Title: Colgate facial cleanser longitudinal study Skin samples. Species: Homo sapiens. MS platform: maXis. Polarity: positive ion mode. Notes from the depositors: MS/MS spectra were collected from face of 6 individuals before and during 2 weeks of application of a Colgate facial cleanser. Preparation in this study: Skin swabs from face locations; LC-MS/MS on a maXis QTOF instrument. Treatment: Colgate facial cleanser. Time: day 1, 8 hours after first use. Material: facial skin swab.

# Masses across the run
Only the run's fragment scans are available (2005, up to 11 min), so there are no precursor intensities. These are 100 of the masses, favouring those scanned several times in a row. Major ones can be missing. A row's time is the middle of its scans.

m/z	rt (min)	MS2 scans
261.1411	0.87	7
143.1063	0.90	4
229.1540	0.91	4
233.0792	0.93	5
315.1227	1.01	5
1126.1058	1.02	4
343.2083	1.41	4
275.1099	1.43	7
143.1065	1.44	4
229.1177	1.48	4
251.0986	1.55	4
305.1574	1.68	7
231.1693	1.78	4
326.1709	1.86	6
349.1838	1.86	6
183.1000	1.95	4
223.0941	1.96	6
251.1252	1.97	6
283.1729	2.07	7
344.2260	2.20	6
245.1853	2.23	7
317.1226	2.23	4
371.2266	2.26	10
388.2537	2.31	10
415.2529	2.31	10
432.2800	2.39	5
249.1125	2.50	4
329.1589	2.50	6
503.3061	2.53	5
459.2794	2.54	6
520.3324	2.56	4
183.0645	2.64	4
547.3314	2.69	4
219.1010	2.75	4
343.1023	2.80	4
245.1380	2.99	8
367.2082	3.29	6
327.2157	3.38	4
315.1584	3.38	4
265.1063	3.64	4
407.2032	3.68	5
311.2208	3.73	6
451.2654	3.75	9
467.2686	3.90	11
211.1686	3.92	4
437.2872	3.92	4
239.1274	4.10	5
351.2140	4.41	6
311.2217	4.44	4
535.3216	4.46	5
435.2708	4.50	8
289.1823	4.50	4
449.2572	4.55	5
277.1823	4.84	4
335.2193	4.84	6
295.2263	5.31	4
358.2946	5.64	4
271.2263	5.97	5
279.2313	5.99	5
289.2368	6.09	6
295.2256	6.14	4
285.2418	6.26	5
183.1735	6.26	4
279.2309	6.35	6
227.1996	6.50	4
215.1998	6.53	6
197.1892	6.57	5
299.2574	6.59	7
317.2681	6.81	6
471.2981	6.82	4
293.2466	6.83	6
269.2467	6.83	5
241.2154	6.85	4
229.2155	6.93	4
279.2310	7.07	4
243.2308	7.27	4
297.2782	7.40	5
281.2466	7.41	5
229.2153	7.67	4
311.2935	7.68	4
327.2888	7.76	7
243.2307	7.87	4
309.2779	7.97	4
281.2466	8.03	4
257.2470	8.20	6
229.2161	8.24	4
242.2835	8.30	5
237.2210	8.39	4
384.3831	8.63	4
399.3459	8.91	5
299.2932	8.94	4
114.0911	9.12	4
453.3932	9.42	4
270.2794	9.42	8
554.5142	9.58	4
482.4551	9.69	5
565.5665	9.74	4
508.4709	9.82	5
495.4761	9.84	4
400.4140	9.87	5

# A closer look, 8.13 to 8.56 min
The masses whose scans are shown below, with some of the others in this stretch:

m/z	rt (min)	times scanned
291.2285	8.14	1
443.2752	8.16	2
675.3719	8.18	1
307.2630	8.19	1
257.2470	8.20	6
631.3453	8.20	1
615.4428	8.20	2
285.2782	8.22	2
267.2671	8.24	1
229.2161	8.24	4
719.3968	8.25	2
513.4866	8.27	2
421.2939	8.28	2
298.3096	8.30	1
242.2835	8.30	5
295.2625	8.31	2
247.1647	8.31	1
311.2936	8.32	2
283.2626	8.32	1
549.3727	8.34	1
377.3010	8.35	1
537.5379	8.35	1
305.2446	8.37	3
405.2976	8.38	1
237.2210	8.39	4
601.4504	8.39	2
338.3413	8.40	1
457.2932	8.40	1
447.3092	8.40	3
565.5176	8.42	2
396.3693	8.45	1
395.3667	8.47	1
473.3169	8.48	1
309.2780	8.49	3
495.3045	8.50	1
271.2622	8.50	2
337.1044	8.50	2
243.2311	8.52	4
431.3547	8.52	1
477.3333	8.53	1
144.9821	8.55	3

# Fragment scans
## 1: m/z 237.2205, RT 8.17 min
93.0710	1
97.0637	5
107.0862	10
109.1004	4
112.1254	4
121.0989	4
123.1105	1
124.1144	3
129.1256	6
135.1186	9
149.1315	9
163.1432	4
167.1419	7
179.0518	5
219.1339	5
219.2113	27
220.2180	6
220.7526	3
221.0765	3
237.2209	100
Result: The ion is C16H29O+. May be an in-source fragment.
Fragment ions:
  237.2209 precursor
  219.2113 C16H27+ (loss of H2O)
  167.1419 C11H19O+ (loss of C5H10)
  149.1315 C11H17+ (loss of C5H12O)
  109.1004 C8H13+
  107.0862 C8H11+
  97.0637 C6H9O+

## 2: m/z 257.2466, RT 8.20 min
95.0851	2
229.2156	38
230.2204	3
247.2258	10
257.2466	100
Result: Tentatively Ethyl myristate, CCCCCCCCCCCCCC(=O)OCC or a related isomer (C16H32O2, [M+H]+). Class: Fatty Acyls.
Fragment ions:
  257.2466 precursor
  229.2156 C14H29O2+ (loss of C2H4)
  95.0851 C7H11+

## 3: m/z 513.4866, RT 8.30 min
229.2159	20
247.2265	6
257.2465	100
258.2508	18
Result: Elutes with scan 2, and together they fit one molecule, C16H32O2, as [M+H]+ there and [2M+H]+ here. That would make the ion C32H65O4+.
Fragment ions:
  257.2465 C16H33O2+
  247.2265 C14H31O3+
  229.2159 C14H29O2+

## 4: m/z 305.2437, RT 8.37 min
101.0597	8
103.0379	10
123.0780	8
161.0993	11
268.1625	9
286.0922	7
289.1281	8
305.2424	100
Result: The ion is C18H34NaO2+. This ion alone may not settle the call.

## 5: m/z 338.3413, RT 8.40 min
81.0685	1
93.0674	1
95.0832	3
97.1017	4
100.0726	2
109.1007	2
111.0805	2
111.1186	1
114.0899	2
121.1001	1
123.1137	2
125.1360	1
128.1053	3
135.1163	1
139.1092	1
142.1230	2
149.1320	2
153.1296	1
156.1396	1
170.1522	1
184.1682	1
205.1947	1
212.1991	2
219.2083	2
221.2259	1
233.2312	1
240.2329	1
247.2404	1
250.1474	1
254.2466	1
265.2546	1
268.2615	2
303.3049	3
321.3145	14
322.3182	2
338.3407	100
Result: Likely formula C22H43NO ([M+H]+, ion C22H44NO+).
Fragment ions:
  338.3407 precursor
  321.3145 C22H41O+ (loss of NH3)
  303.3049 C22H39+ (loss of H2O + NH3)
  268.2615 C17H34NO+ (loss of C5H10)
  254.2466 C16H32NO+ (loss of C6H12)
  240.2329 C15H30NO+ (loss of C7H14)
  221.2259 C16H29+
  212.1991 C13H26NO+
  184.1682 C11H22NO+
  170.1522 C10H20NO+
  149.1320 C11H17+
  142.1230 C8H16NO+
  135.1163 C10H15+
  128.1053 C7H14NO+
  121.1001 C9H13+
  114.0899 C6H12NO+
  111.0805 C7H11O+
  109.1007 C8H13+
  97.1017 C7H13+
  81.0685 C6H9+

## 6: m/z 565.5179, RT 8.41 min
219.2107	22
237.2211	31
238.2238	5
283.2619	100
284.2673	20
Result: The ion is C36H69O4+.
Fragment ions:
  283.2619 C18H35O2+
  237.2211 C16H29O+
  219.2107 C16H27+

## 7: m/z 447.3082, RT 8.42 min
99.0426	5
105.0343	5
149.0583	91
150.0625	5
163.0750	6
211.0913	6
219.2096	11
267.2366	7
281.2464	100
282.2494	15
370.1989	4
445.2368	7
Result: Likely formula C27H42O5 ([M+H]+, ion C27H43O5+).
Ranked candidates for C27H42O5 [M+H]+:
  CCCCCCC=CCCCCCCCC(=O)OCCOCCOC(=O)c1ccccc1 (in silico) (0.12)
  not listed (0.88)
Fragment ions:
  281.2464 C18H33O2+
  219.2096 C16H27+
  163.0750 C10H11O2+
  149.0583 C9H9O2+
  105.0343 C7H5O+
  99.0426 C5H7O2+

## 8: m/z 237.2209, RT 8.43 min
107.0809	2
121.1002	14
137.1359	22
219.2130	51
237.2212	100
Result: Likely formula C16H28O ([M+H]+, ion C16H29O+).

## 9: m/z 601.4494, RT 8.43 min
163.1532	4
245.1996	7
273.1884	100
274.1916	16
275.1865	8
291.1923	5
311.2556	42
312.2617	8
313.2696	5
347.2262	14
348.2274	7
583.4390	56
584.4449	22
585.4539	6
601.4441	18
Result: Tentative composition C34H65O6S+.
Fragment ions:
  601.4441 precursor
  583.4390 C34H63O5S+ (loss of H2O)
  347.2262 C18H35O4S+
  311.2556 C19H35O3+
  291.1923 C18H27O3+
  275.1865 C14H27O5+
  273.1884 C15H29O2S+

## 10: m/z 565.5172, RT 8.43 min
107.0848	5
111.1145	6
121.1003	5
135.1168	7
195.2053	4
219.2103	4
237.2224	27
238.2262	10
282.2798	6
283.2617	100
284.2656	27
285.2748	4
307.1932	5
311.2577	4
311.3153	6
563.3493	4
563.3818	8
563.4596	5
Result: The ion is C36H69O4+.
Fragment ions:
  311.2577 C19H35O3+
  283.2617 C18H35O2+
  237.2224 C16H29O+
  219.2103 C16H27+
  135.1168 C10H15+
  121.1003 C9H13+
  107.0848 C8H11+

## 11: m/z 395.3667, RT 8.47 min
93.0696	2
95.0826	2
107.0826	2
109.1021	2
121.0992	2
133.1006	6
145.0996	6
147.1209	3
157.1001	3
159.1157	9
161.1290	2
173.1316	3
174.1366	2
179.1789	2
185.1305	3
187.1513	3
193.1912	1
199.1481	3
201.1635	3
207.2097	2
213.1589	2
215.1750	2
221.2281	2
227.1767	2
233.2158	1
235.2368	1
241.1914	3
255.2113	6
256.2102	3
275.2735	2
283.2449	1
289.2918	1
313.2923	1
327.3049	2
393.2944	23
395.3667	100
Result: Tentative composition C29H47+.
Fragment ions:
  395.3667 precursor
  327.3049 C24H39+ (loss of C5H8)
  275.2735 C20H35+
  255.2113 C19H27+
  207.2097 C15H27+
  201.1635 C15H21+
  199.1481 C15H19+
  185.1305 C14H17+
  179.1789 C13H23+
  173.1316 C13H17+
  159.1157 C12H15+
  157.1001 C12H13+
  145.0996 C11H13+
  133.1006 C10H13+
  109.1021 C8H13+
  93.0696 C7H9+

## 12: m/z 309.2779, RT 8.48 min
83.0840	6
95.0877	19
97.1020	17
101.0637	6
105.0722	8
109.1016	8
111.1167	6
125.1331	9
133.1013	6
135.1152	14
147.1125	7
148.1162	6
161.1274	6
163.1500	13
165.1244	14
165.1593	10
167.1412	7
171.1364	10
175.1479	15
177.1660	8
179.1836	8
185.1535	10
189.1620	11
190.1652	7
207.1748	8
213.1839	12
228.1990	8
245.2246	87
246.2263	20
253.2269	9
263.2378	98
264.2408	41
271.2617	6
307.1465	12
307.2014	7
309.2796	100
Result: The ion is C20H37O2+.
Fragment ions:
  309.2796 precursor
  271.2617 C17H35O2+ (loss of C3H2)
  263.2378 C18H31O+ (loss of C2H6O)
  245.2246 C18H29+
  213.1839 C13H25O2+ (loss of C7H12)
  207.1748 C14H23O+
  185.1535 C11H21O2+
  171.1364 C10H19O2+
  167.1412 C11H19O+
  135.1152 C10H15+
  133.1013 C10H13+
  125.1331 C9H17+
  111.1167 C8H15+
  109.1016 C8H13+
  97.1020 C7H13+
  83.0840 C6H11+

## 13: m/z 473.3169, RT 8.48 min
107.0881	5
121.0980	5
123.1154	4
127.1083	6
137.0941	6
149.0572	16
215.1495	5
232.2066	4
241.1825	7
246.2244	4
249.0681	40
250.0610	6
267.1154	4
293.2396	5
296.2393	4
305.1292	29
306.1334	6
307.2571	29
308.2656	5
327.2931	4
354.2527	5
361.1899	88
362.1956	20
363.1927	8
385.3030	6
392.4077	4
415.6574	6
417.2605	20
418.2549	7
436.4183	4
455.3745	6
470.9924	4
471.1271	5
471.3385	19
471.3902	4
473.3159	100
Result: The ion is C29H46O3P+. This scan alone may not settle the call.

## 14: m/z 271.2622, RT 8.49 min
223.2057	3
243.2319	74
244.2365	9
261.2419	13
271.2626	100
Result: Likely formula C17H34O2 ([M+H]+, ion C17H35O2+). Class: Fatty Acyls.
Ranked candidates for C17H34O2 [M+H]+:
  Ethyl pentadecanoate, CCCCCCCCCCCCCCC(=O)OCC (0.43)
  not listed (0.57)
Fragment ions:
  271.2626 precursor
  243.2319 C15H31O2+ (loss of C2H4)
  223.2057 C15H27O+

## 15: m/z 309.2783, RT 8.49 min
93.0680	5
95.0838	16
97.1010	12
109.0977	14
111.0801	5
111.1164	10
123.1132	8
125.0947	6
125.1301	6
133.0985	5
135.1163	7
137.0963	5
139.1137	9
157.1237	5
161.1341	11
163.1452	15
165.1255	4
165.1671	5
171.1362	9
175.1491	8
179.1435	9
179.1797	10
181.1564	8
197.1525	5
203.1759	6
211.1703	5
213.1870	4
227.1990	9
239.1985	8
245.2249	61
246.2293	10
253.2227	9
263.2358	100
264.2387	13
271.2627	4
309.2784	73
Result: Likely formula C20H36O2 ([M+H]+, ion C20H37O2+).
Fragment ions:
  309.2784 precursor
  271.2627 C17H35O2+ (loss of C3H2)
  263.2358 C18H31O+ (loss of C2H6O)
  245.2249 C18H29+
  239.1985 C15H27O2+ (loss of C5H10)
  227.1990 C14H27O2+ (loss of C6H10)
  211.1703 C13H23O2+ (loss of C7H14)
  197.1525 C12H21O2+
  179.1797 C13H23+
  179.1435 C12H19O+
  171.1362 C10H19O2+
  137.0963 C9H13O+
  135.1163 C10H15+
  125.0947 C8H13O+
  111.1164 C8H15+
  111.0801 C7H11O+
  97.1010 C7H13+

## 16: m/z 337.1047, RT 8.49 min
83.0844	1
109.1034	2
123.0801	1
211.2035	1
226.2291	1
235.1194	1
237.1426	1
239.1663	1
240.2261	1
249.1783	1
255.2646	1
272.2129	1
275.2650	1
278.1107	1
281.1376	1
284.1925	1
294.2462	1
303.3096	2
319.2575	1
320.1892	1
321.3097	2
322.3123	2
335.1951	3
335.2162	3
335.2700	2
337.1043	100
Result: Tentative composition C18H18NaO5+. This scan alone may not settle the call.

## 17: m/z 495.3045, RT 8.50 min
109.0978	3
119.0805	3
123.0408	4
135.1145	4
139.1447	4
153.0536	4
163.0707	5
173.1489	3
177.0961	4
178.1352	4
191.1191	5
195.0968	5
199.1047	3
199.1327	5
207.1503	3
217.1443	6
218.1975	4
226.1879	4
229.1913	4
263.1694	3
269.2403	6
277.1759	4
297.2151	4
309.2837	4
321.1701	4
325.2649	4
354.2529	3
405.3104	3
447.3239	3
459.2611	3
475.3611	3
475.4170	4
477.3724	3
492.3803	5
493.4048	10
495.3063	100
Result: Tentative composition C24H48O8P+. This scan alone may not settle the call.

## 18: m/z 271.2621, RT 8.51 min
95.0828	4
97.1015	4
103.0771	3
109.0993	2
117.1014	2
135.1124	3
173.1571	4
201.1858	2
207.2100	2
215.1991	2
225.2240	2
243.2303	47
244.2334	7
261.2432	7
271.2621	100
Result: Likely formula C17H34O2 ([M+H]+, ion C17H35O2+).
Fragment ions:
  271.2621 precursor
  243.2303 C15H31O2+ (loss of C2H4)
  215.1991 C13H27O2+ (loss of C4H8)
  207.2100 C15H27+
  201.1858 C12H25O2+ (loss of C5H10)
  97.1015 C7H13+

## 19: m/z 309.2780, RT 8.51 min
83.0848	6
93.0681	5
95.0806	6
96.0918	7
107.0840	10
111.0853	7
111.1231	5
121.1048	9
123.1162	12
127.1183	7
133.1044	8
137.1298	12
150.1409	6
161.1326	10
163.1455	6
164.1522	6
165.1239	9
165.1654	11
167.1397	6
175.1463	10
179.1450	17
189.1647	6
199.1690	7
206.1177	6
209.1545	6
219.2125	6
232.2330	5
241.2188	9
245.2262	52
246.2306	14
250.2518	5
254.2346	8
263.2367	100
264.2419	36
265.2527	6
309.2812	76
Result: Tentative formulas, best first: C20H37O2+, score 0.69. If right, neutral C20H36O2, [M+H]+. If C20H37O2+: fragment formulas: 265.2527 C18H33O+, 263.2367 C18H31O+, 245.2262 C18H29+, 209.1545 C13H21O2+, 199.1690 C12H23O2+, 161.1326 C12H17+, 123.1162 C9H15+, 107.0840 C8H11+, 83.0848 C6H11+. Mass differences fit C2H6O to 263.2367.

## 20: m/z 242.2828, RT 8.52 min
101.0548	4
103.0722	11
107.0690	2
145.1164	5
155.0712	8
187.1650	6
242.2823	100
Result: Tentative composition C16H36N+.

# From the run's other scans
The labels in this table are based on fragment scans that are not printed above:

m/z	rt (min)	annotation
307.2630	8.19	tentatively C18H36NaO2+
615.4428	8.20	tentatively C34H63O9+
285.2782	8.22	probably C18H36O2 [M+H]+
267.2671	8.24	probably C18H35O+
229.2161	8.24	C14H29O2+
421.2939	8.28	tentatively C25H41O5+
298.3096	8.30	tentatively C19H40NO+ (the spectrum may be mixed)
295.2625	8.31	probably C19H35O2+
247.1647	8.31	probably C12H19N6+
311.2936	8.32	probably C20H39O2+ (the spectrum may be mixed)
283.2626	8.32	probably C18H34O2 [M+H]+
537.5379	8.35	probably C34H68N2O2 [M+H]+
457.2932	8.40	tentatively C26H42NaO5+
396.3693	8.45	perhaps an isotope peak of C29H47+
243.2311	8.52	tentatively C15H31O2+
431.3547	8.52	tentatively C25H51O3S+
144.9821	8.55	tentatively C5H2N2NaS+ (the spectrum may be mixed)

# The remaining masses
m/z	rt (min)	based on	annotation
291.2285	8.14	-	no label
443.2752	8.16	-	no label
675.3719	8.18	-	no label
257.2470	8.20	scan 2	tentatively Ethyl myristate or an isomer, C16H32O2 [M+H]+
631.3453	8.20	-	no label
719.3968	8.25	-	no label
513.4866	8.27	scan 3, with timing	probably [2M+H]+ of the molecule that gives 257.2470 (tentatively Ethyl myristate or an isomer)
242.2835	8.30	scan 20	tentatively C16H36N+
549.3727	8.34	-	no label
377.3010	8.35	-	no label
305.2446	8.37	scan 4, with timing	probably [M+Na]+ of the molecule that gives 283.2626 (C18H34O2)
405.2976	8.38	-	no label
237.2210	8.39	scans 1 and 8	probably C16H28O [M+H]+
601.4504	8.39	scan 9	tentatively C34H65O6S+
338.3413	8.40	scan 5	probably C22H43NO [M+H]+
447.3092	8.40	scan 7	probably C27H42O5 [M+H]+
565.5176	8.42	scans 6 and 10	C36H69O4+
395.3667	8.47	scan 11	tentatively C29H47+
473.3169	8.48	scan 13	probably C29H46O3P+
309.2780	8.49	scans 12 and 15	probably C20H36O2 [M+H]+
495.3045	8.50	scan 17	tentatively C24H48O8P+
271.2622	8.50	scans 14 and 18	probably C17H34O2 [M+H]+
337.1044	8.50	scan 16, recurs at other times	tentatively C18H18NaO5+ (perhaps background, or a peak's tail)
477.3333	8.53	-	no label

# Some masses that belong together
- At 8.20 min, 2 masses probably come from one molecule, tentatively Ethyl myristate or an isomer (C16H32O2): 257.2470 [M+H]+ and 513.4866 [2M+H]+.
- At 8.32 min, 2 masses probably come from one molecule, C18H34O2: 283.2626 [M+H]+ and 305.2446 [M+Na]+.